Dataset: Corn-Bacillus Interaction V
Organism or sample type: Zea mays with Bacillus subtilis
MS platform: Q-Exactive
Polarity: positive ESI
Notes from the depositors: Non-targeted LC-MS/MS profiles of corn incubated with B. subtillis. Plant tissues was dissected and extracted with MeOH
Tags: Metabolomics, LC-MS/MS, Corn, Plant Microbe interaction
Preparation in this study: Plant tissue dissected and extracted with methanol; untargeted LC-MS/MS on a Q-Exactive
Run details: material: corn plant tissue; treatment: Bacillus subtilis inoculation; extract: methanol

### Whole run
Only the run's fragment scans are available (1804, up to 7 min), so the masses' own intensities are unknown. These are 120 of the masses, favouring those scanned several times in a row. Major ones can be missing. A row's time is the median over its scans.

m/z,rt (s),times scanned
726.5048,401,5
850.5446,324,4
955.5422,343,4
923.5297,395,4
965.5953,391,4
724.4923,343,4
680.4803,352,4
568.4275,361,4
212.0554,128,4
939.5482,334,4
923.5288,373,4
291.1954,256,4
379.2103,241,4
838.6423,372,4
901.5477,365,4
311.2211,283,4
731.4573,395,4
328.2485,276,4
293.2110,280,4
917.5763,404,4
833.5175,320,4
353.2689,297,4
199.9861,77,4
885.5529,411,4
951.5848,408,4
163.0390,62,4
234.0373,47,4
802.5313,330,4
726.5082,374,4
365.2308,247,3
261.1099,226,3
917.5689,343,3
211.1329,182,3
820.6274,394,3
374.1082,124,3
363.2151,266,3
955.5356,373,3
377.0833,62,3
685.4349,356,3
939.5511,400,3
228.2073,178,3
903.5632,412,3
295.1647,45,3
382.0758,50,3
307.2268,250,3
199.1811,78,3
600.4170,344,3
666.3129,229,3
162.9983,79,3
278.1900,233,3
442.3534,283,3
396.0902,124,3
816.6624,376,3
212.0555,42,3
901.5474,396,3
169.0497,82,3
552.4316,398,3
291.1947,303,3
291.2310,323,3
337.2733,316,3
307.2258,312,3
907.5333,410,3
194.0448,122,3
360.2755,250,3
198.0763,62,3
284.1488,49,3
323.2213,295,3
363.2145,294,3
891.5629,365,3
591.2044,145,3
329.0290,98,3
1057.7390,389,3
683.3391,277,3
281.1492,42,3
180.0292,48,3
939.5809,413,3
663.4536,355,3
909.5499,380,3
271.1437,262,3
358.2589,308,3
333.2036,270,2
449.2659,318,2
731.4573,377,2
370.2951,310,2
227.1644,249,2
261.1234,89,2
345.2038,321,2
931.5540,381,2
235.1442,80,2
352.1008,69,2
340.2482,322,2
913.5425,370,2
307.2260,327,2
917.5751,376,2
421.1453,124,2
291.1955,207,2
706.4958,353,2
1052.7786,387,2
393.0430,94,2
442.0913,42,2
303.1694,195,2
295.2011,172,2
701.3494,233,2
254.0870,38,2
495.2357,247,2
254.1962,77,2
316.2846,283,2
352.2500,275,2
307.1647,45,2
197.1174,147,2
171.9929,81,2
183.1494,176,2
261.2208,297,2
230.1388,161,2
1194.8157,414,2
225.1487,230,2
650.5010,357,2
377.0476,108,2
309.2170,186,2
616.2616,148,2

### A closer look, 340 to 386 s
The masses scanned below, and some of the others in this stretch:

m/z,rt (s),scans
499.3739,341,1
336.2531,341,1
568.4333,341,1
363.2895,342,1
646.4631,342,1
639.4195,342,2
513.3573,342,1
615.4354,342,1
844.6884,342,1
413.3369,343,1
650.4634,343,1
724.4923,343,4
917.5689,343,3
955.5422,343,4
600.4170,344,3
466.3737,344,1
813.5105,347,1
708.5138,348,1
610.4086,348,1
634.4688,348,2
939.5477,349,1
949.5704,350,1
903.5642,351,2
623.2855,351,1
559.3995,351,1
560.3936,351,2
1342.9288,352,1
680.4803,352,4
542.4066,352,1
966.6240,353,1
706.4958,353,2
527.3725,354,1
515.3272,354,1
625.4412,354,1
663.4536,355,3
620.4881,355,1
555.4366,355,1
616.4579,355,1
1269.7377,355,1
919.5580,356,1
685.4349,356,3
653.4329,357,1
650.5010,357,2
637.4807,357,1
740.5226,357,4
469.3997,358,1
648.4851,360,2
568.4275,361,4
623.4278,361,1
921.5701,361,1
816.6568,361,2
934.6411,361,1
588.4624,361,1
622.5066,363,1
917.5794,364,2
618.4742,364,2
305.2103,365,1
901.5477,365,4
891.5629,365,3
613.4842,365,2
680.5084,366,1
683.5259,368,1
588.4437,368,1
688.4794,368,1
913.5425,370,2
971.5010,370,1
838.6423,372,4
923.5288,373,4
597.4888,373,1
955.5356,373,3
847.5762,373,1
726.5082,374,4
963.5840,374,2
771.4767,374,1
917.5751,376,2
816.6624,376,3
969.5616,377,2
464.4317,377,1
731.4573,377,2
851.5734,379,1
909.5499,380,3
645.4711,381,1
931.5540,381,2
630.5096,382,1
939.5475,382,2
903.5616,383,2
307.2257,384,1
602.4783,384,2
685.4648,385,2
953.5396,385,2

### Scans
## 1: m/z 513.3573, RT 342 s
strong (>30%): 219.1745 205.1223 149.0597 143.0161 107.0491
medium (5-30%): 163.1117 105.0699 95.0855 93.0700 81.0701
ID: Composition C32H49O5+; not identified further.
Peak formulas, by exact mass: m/z 219.1745 C15H23O+; m/z 205.1223 C13H17O2+; m/z 163.1117 C11H15O+; m/z 149.0597 C9H9O2+; m/z 107.0491 C7H7O+; m/z 105.0699 C8H9+; m/z 95.0855 C7H11+; m/z 93.0700 C7H9+; m/z 81.0701 C6H9+

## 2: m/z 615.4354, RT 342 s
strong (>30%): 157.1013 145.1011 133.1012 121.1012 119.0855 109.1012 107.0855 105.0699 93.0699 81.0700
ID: Composition C41H59O4+; not identified further. Class: Prenol lipids.
Peak formulas, by exact mass: m/z 157.1013 C12H13+; m/z 145.1011 C11H13+; m/z 133.1012 C10H13+; m/z 121.1012 C9H13+; m/z 119.0855 C9H11+; m/z 109.1012 C8H13+; m/z 107.0855 C8H11+; m/z 105.0699 C8H9+; m/z 93.0699 C7H9+; m/z 81.0700 C6H9+

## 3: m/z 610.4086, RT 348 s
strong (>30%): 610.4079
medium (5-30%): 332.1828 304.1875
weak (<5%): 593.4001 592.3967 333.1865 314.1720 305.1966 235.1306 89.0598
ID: Composition C35H57NNaO6+; not identified further. This ion alone may not settle the call.
Peak formulas, by exact mass: m/z 610.4079 C35H57NNaO6+ (precursor); m/z 592.3967 C35H55NNaO5+; m/z 332.1828 C17H27NNaO4+; m/z 314.1720 C17H25NNaO3+; m/z 305.1966 C15H29O6+; m/z 304.1875 C16H27NNaO3+; m/z 235.1306 C12H20NaO3+

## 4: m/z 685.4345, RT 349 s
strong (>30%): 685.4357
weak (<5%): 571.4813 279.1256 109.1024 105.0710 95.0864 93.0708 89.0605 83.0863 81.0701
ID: Composition C42H63NaO4P+; not identified further. This ion alone may not settle the call.

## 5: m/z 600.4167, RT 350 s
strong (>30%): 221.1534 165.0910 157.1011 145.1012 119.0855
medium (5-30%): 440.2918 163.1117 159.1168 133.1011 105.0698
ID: Tentative composition C40H55O4+. The selected precursor is its M+1 isotope peak.

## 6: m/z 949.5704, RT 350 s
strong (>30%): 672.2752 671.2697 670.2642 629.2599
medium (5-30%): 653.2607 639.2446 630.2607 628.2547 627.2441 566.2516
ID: No formula scored well. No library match.

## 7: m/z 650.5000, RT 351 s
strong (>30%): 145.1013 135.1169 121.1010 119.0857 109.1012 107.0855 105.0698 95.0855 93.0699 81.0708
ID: Ranked ion formulas (unconfirmed): C38H68NO7+ 0.60. If C38H68NO7+: peaks explained: 145.1013 C11H13+, 135.1169 C10H15+, 121.1010 C9H13+, 119.0857 C9H11+, 109.1012 C8H13+, 107.0855 C8H11+, 105.0698 C8H9+, 95.0855 C7H11+, 93.0699 C7H9+, 81.0708 C6H9+. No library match.

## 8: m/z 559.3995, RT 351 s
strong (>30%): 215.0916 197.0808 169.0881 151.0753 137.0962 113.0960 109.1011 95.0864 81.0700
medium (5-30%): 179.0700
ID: Tentative composition C32H56NaO6+. This ion alone may not settle the call.
Peak formulas, by exact mass: m/z 215.0916 C10H15O5+; m/z 197.0808 C10H13O4+; m/z 179.0700 C10H11O3+; m/z 151.0753 C9H11O2+; m/z 137.0962 C9H13O+; m/z 113.0960 C7H13O+; m/z 109.1011 C8H13+; m/z 95.0864 C7H11+; m/z 81.0700 C6H9+

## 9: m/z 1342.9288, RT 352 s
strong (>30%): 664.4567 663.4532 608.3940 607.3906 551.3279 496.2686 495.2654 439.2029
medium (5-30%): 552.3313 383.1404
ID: Tentative composition C84H130NO8P2+. This ion alone may not settle the call. Much of the strong signal is not assigned to this ion.

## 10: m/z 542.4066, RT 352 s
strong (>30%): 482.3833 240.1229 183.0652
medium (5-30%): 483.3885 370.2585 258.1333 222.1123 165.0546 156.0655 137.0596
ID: Tentative composition C30H56NO7+. The call may need more than this one scan.
Peak formulas, by exact mass: m/z 482.3833 C28H52NO5+; m/z 370.2585 C20H36NO5+; m/z 258.1333 C12H20NO5+; m/z 240.1229 C12H18NO4+; m/z 222.1123 C12H16NO3+; m/z 183.0652 C9H11O4+; m/z 165.0546 C9H9O3+; m/z 156.0655 C7H10NO3+; m/z 137.0596 C8H9O2+

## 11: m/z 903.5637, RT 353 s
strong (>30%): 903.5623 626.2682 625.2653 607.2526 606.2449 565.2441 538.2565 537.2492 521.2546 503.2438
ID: Tentative composition C55H75N4O7+. A better scan would help confirm this.
Peak formulas, by exact mass: m/z 903.5623 C55H75N4O7+ (precursor); m/z 625.2653 C35H37N4O7+; m/z 607.2526 C35H35N4O6+; m/z 606.2449 C37H36NO7+; m/z 565.2441 C33H33N4O5+; m/z 537.2492 C32H33N4O4+
Candidates for C55H74N4O7 [M+H]+, with the chance of each: C=Cc1c(C)c2cc3nc(c4c5nc(cc6[nH]c(cc1[nH]2)c(C)c6CC)C(C)=C5C(=O)OC4(O)C(=O)OC)C(CCC(=O)OCC=C(C)CCCC(C)CCCC(C)CCCC(C)C)C3C, p=0.10; none of these, p=0.90

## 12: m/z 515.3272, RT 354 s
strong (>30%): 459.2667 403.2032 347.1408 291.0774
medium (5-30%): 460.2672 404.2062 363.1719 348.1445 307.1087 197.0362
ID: C31H48O4P+; most likely C31H47O4P as [M+H]+. No structure assigned.
Peak formulas, by exact mass: m/z 459.2667 C27H40O4P+; m/z 403.2032 C23H32O4P+; m/z 363.1719 C20H28O4P+; m/z 347.1408 C19H24O4P+; m/z 307.1087 C16H20O4P+; m/z 291.0774 C15H16O4P+; m/z 197.0362 C9H10O3P+
Candidates for C31H47O4P [M+H]+, with the chance of each: CC(=O)CP(=O)(Oc1ccc(C(C)(C)C)cc1C(C)(C)C)Oc1ccc(C(C)(C)C)cc1C(C)(C)C (in silico), p=0.06; CC(C)(C)c1cc2c(c(C(C)(C)C)c1)OP(=O)(O)Oc1c(cc(C(C)(C)C)cc1C(C)(C)C)CCC2, p=0.06; none of these, p=0.88

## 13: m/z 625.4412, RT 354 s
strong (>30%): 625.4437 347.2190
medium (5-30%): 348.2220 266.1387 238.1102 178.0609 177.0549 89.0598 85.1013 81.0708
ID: Tentative composition C37H62NaO6+. A better scan would help confirm this.
Peak formulas, by exact mass: m/z 625.4437 C37H62NaO6+ (precursor); m/z 347.2190 C19H32NaO4+; m/z 177.0549 C10H9O3+; m/z 85.1013 C6H13+; m/z 81.0708 C6H9+

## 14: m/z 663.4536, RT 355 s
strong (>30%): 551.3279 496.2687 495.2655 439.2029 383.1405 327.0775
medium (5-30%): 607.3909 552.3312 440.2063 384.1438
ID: Neutral formula C42H63O4P ([M+H]+); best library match Tris(2,4-di-tert-butylphenyl)phosphate, SMILES CC(C)(C)c1ccc(OP(=O)(Oc2ccc(C(C)(C)C)cc2C(C)(C)C)Oc2ccc(C(C)(C)C)cc2C(C)(C)C)c(C(C)(C)C)c1. Stereochemistry is not determined. Compound class: Organic acids and derivatives / Organic phosphoric acids and derivatives.
Peak formulas, by exact mass: m/z 607.3909 C38H56O4P+; m/z 551.3279 C34H48O4P+; m/z 495.2655 C30H40O4P+; m/z 439.2029 C26H32O4P+; m/z 383.1405 C22H24O4P+; m/z 327.0775 C18H16O4P+

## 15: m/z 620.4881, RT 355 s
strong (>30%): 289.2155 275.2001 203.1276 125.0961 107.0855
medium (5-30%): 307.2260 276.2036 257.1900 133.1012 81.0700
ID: Tentative composition C37H66NO6+.
Peak formulas, by exact mass: m/z 307.2260 C19H31O3+; m/z 289.2155 C19H29O2+; m/z 275.2001 C18H27O2+; m/z 257.1900 C18H25O+; m/z 203.1276 C10H19O4+; m/z 133.1012 C10H13+; m/z 125.0961 C8H13O+; m/z 107.0855 C8H11+; m/z 81.0700 C6H9+

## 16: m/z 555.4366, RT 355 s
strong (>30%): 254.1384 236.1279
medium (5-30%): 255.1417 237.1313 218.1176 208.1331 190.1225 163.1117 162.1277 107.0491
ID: Tentative composition C31H59N2O6+.
Peak formulas, by exact mass: m/z 254.1384 C13H20NO4+; m/z 236.1279 C13H18NO3+; m/z 218.1176 C13H16NO2+; m/z 208.1331 C12H18NO2+; m/z 190.1225 C12H16NO+; m/z 163.1117 C11H15O+; m/z 162.1277 C11H16N+; m/z 107.0491 C7H7O+

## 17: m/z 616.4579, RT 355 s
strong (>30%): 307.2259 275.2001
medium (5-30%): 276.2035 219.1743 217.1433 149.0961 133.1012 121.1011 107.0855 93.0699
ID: Ranked ion formulas (unconfirmed): C37H62NO6+ 0.52. If C37H62NO6+: fragment formulas: 307.2259 C19H31O3+, 275.2001 C18H27O2+, 219.1743 C15H23O+, 217.1433 C11H21O4+, 149.0961 C10H13O+, 133.1012 C10H13+, 121.1011 C9H13+, 107.0855 C8H11+, 93.0699 C7H9+. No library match.

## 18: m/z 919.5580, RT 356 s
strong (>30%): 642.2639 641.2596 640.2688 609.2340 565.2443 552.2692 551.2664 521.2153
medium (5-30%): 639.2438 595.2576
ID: Tentative composition C55H75N4O8+.
Peak formulas, by exact mass: m/z 641.2596 C35H37N4O8+; m/z 640.2688 C36H38N3O8+; m/z 639.2438 C35H35N4O8+; m/z 609.2340 C34H33N4O7+; m/z 595.2576 C34H35N4O6+; m/z 565.2443 C33H33N4O5+; m/z 552.2692 C30H38N3O7+

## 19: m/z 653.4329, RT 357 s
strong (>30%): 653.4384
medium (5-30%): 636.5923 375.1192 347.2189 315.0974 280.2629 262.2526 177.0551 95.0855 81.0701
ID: Small ions: 95.0855 C7H11+, 81.0701 C6H9+. No formula scored well. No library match.

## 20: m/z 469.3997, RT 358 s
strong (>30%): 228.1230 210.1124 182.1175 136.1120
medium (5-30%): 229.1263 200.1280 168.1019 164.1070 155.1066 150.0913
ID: Small ions: 136.1120 C9H14N+. Ranked ion formulas (unconfirmed): C27H53N2O4+ 0.45. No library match.

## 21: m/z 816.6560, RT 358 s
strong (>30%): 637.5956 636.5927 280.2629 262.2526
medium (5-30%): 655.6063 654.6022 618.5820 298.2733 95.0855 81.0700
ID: C46H90NO10+; most likely C46H89NO10 as [M+H]+. No structure assigned.
Peak formulas, by exact mass: m/z 655.6063 C44H79O3+; m/z 654.6022 C40H80NO5+; m/z 637.5956 C44H77O2+; m/z 636.5927 C40H78NO4+; m/z 618.5820 C40H76NO3+; m/z 298.2733 C18H36NO2+; m/z 280.2629 C18H34NO+; m/z 262.2526 C18H32N+; m/z 95.0855 C7H11+; m/z 81.0700 C6H9+

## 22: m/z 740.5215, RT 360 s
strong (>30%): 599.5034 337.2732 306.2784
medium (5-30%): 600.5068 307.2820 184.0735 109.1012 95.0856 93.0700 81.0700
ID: Composition C41H75NO8P+; not identified further. Class: Glycerophospholipids. A better scan would help confirm this.
Peak formulas, by exact mass: m/z 599.5034 C39H67O4+; m/z 337.2732 C21H37O3+; m/z 306.2784 C20H36NO+; m/z 184.0735 C5H15NO4P+; m/z 109.1012 C8H13+; m/z 95.0856 C7H11+; m/z 93.0700 C7H9+; m/z 81.0700 C6H9+

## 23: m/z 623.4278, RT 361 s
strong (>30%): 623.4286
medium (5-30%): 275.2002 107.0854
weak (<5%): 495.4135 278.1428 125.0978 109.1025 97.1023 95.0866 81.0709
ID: Small ions: 107.0854 C8H11+, 81.0709 C6H9+. No formula scored well. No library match.

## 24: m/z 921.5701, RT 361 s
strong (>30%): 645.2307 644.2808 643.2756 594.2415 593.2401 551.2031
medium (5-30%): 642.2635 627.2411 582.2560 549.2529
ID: No formula scored well. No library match.

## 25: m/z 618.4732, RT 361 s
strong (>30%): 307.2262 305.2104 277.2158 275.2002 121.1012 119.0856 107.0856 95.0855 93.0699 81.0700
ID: Ranked ion formulas (unconfirmed): C37H64NO6+ 0.55. If right, neutral C37H60O6, [M+NH4]+. If C37H64NO6+: fragments: 307.2262 C19H31O3+, 305.2104 C19H29O3+, 277.2158 C18H29O2+, 275.2002 C18H27O2+, 121.1012 C9H13+, 119.0856 C9H11+, 107.0856 C8H11+, 95.0855 C7H11+, 93.0699 C7H9+, 81.0700 C6H9+. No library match. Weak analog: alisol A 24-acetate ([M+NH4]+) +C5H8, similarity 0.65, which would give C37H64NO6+.

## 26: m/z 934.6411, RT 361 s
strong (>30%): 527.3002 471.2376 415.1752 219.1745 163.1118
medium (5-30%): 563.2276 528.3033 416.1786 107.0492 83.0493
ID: Likely CC(C)(C)c1cc(CCC(=O)OCC(CO)(COC(=O)CCc2cc(C(C)(C)C)c(O)c(C(C)(C)C)c2)COC(=O)CCc2cc(C(C)(C)C)c(O)c(C(C)(C)C)c2)cc(C(C)(C)C)c1O (C56H84O10, [M+NH4]+).
Peak formulas, by exact mass: m/z 527.3002 C31H43O7+; m/z 471.2376 C27H35O7+; m/z 415.1752 C23H27O7+; m/z 219.1745 C15H23O+ (*Cc1cc(C(C)(C)C)c(O)c(C(C)(C)C)c1); m/z 163.1118 C11H15O+; m/z 107.0492 C7H7O+ hydroxybenzyl; m/z 83.0493 C5H7O+
Candidates for C56H84O10 [M+NH4]+, with the chance of each: CC(C)(C)c1cc(CCC(=O)OCC(CO)(COC(=O)CCc2cc(C(C)(C)C)c(O)c(C(C)(C)C)c2)COC(=O)CCc2cc(C(C)(C)C)c(O)c(C(C)(C)C)c2)cc(C(C)(C)C)c1O, p=0.75; none of these, p=0.25

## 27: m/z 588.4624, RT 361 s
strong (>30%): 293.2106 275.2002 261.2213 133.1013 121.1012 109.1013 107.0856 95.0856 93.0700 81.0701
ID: Tentative composition C36H62NO5+.
Peak formulas, by exact mass: m/z 293.2106 C18H29O3+; m/z 275.2002 C18H27O2+; m/z 261.2213 C18H29O+; m/z 133.1013 C10H13+; m/z 121.1012 C9H13+; m/z 109.1013 C8H13+; m/z 107.0856 C8H11+; m/z 95.0856 C7H11+; m/z 93.0700 C7H9+; m/z 81.0701 C6H9+

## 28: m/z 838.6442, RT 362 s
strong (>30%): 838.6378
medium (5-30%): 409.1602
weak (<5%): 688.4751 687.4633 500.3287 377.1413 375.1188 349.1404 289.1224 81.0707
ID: Tentative composition C46H89NNaO10+. This ion alone may not settle the call.

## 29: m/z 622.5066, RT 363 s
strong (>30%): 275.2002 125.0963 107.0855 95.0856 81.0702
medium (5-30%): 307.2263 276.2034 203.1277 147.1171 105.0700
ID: Small ions: 147.1171 C11H15+, 107.0855 C8H11+, 105.0700 C8H9+, 95.0856 C7H11+, 81.0702 C6H9+. No formula scored well. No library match.

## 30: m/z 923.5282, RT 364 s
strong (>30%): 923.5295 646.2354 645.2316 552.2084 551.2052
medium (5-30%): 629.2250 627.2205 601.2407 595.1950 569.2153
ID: C55H72N4NaO7+; most likely C55H72N4O7 as [M+Na]+. No structure assigned. This ion alone may not settle the call.
Peak formulas, by exact mass: m/z 923.5295 C55H72N4NaO7+ (precursor); m/z 627.2205 C35H32N4NaO6+; m/z 595.1950 C34H28N4NaO5+

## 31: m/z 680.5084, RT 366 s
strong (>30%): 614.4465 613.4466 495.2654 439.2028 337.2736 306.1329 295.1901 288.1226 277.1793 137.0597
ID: Tentative composition C39H70NO8+.
Peak formulas, by exact mass: m/z 613.4466 C38H61O6+; m/z 337.2736 C21H37O3+; m/z 306.1329 C16H20NO5+; m/z 295.1901 C17H27O4+; m/z 288.1226 C16H18NO4+; m/z 277.1793 C17H25O3+; m/z 137.0597 C8H9O2+

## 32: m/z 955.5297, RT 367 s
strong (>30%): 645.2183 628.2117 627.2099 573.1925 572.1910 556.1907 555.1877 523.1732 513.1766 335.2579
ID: No formula scored well. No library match.

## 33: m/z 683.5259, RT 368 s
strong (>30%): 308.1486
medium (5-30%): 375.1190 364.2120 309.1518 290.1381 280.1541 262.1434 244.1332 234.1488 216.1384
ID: Tentative composition C38H71N2O8+.
Peak formulas, by exact mass: m/z 364.2120 C20H30NO5+; m/z 308.1486 C16H22NO5+; m/z 290.1381 C16H20NO4+; m/z 280.1541 C15H22NO4+; m/z 262.1434 C15H20NO3+; m/z 244.1332 C15H18NO2+; m/z 234.1488 C14H20NO2+; m/z 216.1384 C14H18NO+

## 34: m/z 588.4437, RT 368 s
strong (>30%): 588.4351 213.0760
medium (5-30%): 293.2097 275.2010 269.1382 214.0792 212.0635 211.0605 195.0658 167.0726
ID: C32H62NO8+; most likely C32H58O8 as [M+NH4]+. No structure assigned.
Peak formulas, by exact mass: m/z 293.2097 C18H29O3+; m/z 275.2010 C18H27O2+; m/z 269.1382 C14H21O5+; m/z 213.0760 C10H13O5+; m/z 211.0605 C10H11O5+; m/z 195.0658 C10H11O4+; m/z 167.0726 C12H9N+•
Candidates for C32H58O8 [M+NH4]+, with the chance of each: tris(2-ethylhexyl) 2-acetyloxypropane-1,2,3-tricarboxylate, CCCCC(CC)COC(=O)CC(CC(=O)OCC(CC)CCCC)(OC(C)=O)C(=O)OCC(CC)CCCC, p=0.26; none of these, p=0.74

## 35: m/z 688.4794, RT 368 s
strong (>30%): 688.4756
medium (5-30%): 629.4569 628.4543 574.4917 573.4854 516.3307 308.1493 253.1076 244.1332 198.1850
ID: Tentative composition C38H67NNaO8+. A better scan would help confirm this.
Peak formulas, by exact mass: m/z 688.4756 C38H67NNaO8+ (precursor); m/z 628.4543 C36H63NNaO6+; m/z 516.3307 C28H47NNaO6+; m/z 308.1493 C16H22NO5+; m/z 253.1076 C13H17O5+; m/z 244.1332 C15H18NO2+; m/z 198.1850 C12H24NO+

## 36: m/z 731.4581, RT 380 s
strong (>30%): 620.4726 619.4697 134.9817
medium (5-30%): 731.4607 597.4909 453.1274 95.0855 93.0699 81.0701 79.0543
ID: Small ions: 95.0855 C7H11+, 93.0699 C7H9+, 81.0701 C6H9+, 79.0543 C6H7+. No formula scored well. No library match.

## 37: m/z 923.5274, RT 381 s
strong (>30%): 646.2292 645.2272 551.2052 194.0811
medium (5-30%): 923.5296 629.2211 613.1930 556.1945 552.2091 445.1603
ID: Tentative composition C55H72N4NaO7+. This ion alone may not settle the call.
Peak formulas, by exact mass: m/z 923.5296 C55H72N4NaO7+ (precursor); m/z 613.1930 C35H30N2NaO7+; m/z 194.0811 C10H12NO3+

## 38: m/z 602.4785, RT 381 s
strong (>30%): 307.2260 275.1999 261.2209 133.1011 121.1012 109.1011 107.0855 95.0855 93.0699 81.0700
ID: Tentative composition C37H64NO5+.
Peak formulas, by exact mass: m/z 307.2260 C19H31O3+; m/z 275.1999 C18H27O2+; m/z 261.2209 C18H29O+; m/z 133.1011 C10H13+; m/z 121.1012 C9H13+; m/z 109.1011 C8H13+; m/z 107.0855 C8H11+; m/z 95.0855 C7H11+; m/z 93.0699 C7H9+; m/z 81.0700 C6H9+

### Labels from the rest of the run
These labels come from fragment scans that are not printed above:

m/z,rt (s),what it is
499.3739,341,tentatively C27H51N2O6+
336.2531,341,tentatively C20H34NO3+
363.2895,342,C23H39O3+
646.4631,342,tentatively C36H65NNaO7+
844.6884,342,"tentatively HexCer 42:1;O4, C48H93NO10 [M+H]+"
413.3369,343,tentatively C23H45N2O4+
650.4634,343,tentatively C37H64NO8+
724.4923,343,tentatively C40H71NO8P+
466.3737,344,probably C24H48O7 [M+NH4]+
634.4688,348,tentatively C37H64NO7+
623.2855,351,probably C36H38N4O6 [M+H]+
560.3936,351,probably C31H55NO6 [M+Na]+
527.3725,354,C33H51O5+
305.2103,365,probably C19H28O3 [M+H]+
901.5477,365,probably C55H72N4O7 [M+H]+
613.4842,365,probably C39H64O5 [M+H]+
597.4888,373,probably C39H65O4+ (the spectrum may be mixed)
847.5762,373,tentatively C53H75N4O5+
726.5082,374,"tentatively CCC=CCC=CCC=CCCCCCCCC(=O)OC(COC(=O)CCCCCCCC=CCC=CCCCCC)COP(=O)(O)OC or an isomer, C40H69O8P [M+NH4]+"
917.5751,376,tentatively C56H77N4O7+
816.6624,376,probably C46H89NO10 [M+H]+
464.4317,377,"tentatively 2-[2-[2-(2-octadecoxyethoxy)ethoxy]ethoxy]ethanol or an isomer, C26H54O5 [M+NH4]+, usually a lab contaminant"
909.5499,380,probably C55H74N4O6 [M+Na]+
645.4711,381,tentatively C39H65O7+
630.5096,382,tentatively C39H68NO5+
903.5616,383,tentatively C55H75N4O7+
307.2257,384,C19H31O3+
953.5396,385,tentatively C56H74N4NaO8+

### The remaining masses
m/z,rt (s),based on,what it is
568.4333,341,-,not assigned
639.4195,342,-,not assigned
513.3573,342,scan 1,C32H49O5+
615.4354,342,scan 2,C41H59O4+
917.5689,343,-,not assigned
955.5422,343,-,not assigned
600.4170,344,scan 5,perhaps an isotope peak of C40H55O4+
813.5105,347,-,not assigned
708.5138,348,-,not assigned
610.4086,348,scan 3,probably C35H57NNaO6+
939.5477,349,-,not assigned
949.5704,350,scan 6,not assigned
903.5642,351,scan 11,tentatively C55H75N4O7+
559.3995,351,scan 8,tentatively C32H56NaO6+
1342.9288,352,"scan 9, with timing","probably [2M+NH4]+ of the molecule that gives 663.4536 (putatively Tris(2,4-di-tert-butylphenyl)phosphate), usually a lab contaminant"
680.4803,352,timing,"probably [M+NH4]+ of the molecule that gives 663.4536 (putatively Tris(2,4-di-tert-butylphenyl)phosphate), usually a lab contaminant"
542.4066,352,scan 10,tentatively C30H56NO7+
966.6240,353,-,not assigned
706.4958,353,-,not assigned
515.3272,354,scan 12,probably C31H47O4P [M+H]+
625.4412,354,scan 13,tentatively C37H62NaO6+
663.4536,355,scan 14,"putatively Tris(2,4-di-tert-butylphenyl)phosphate, C42H63O4P [M+H]+, usually a lab contaminant"
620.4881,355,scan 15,tentatively C37H66NO6+
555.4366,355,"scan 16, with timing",probably [M+NH4]+ of the molecule that gives 560.3936 (C31H55NO6)
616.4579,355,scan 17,not assigned
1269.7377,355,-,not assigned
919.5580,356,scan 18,tentatively C55H75N4O8+
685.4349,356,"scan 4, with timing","probably [M+Na]+ of the molecule that gives 663.4536 (putatively Tris(2,4-di-tert-butylphenyl)phosphate), usually a lab contaminant"
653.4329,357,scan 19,not assigned
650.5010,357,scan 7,not assigned
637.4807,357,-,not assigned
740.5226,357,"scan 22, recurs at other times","probably C41H75NO8P+ (perhaps background, or a peak's tail)"
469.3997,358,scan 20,not assigned
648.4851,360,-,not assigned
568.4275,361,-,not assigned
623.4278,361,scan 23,not assigned
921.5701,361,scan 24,not assigned
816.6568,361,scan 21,probably C46H89NO10 [M+H]+
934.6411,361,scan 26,"likely CC(C)(C)c1cc(CCC(=O)OCC(CO)(COC(=O)CCc2cc(C(C)(C)C)c(O)c(C(C)(C)C)c2)COC(=O)CCc2cc(C(C)(C)C)c(O)c(C(C)(C)C)c2)cc(C(C)(C)C)c1O, C56H84O10 [M+NH4]+, usually a lab contaminant"
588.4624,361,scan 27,tentatively C36H62NO5+
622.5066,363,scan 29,not assigned
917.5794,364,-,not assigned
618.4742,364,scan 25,not assigned
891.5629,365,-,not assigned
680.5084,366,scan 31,tentatively C39H70NO8+
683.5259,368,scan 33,tentatively C38H71N2O8+
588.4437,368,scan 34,probably C32H58O8 [M+NH4]+
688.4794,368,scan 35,tentatively C38H67NNaO8+
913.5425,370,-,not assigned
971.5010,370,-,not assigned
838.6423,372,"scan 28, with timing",probably [M+Na]+ of the molecule that gives 816.6624 (C46H89NO10)
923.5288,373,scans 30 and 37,probably C55H72N4O7 [M+Na]+
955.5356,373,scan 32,not assigned
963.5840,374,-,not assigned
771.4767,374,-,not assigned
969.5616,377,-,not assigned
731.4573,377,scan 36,not assigned
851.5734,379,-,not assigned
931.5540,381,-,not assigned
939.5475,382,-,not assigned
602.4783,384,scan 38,tentatively C37H64NO5+
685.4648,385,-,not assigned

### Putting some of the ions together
- At 351 s, 2 masses probably come from one molecule, C31H55NO6: 560.3936 [M+Na]+ and 555.4366 [M+NH4]+.
- At 355 s, 4 masses probably come from one molecule, putatively Tris(2,4-di-tert-butylphenyl)phosphate (C42H63O4P), usually a lab contaminant: 663.4536 [M+H]+, 685.4349 [M+Na]+, 680.4803 [M+NH4]+ and 1342.9288 [2M+NH4]+.
- At 376 s, 2 masses probably come from one molecule, C46H89NO10: 816.6624 [M+H]+ and 838.6423 [M+Na]+.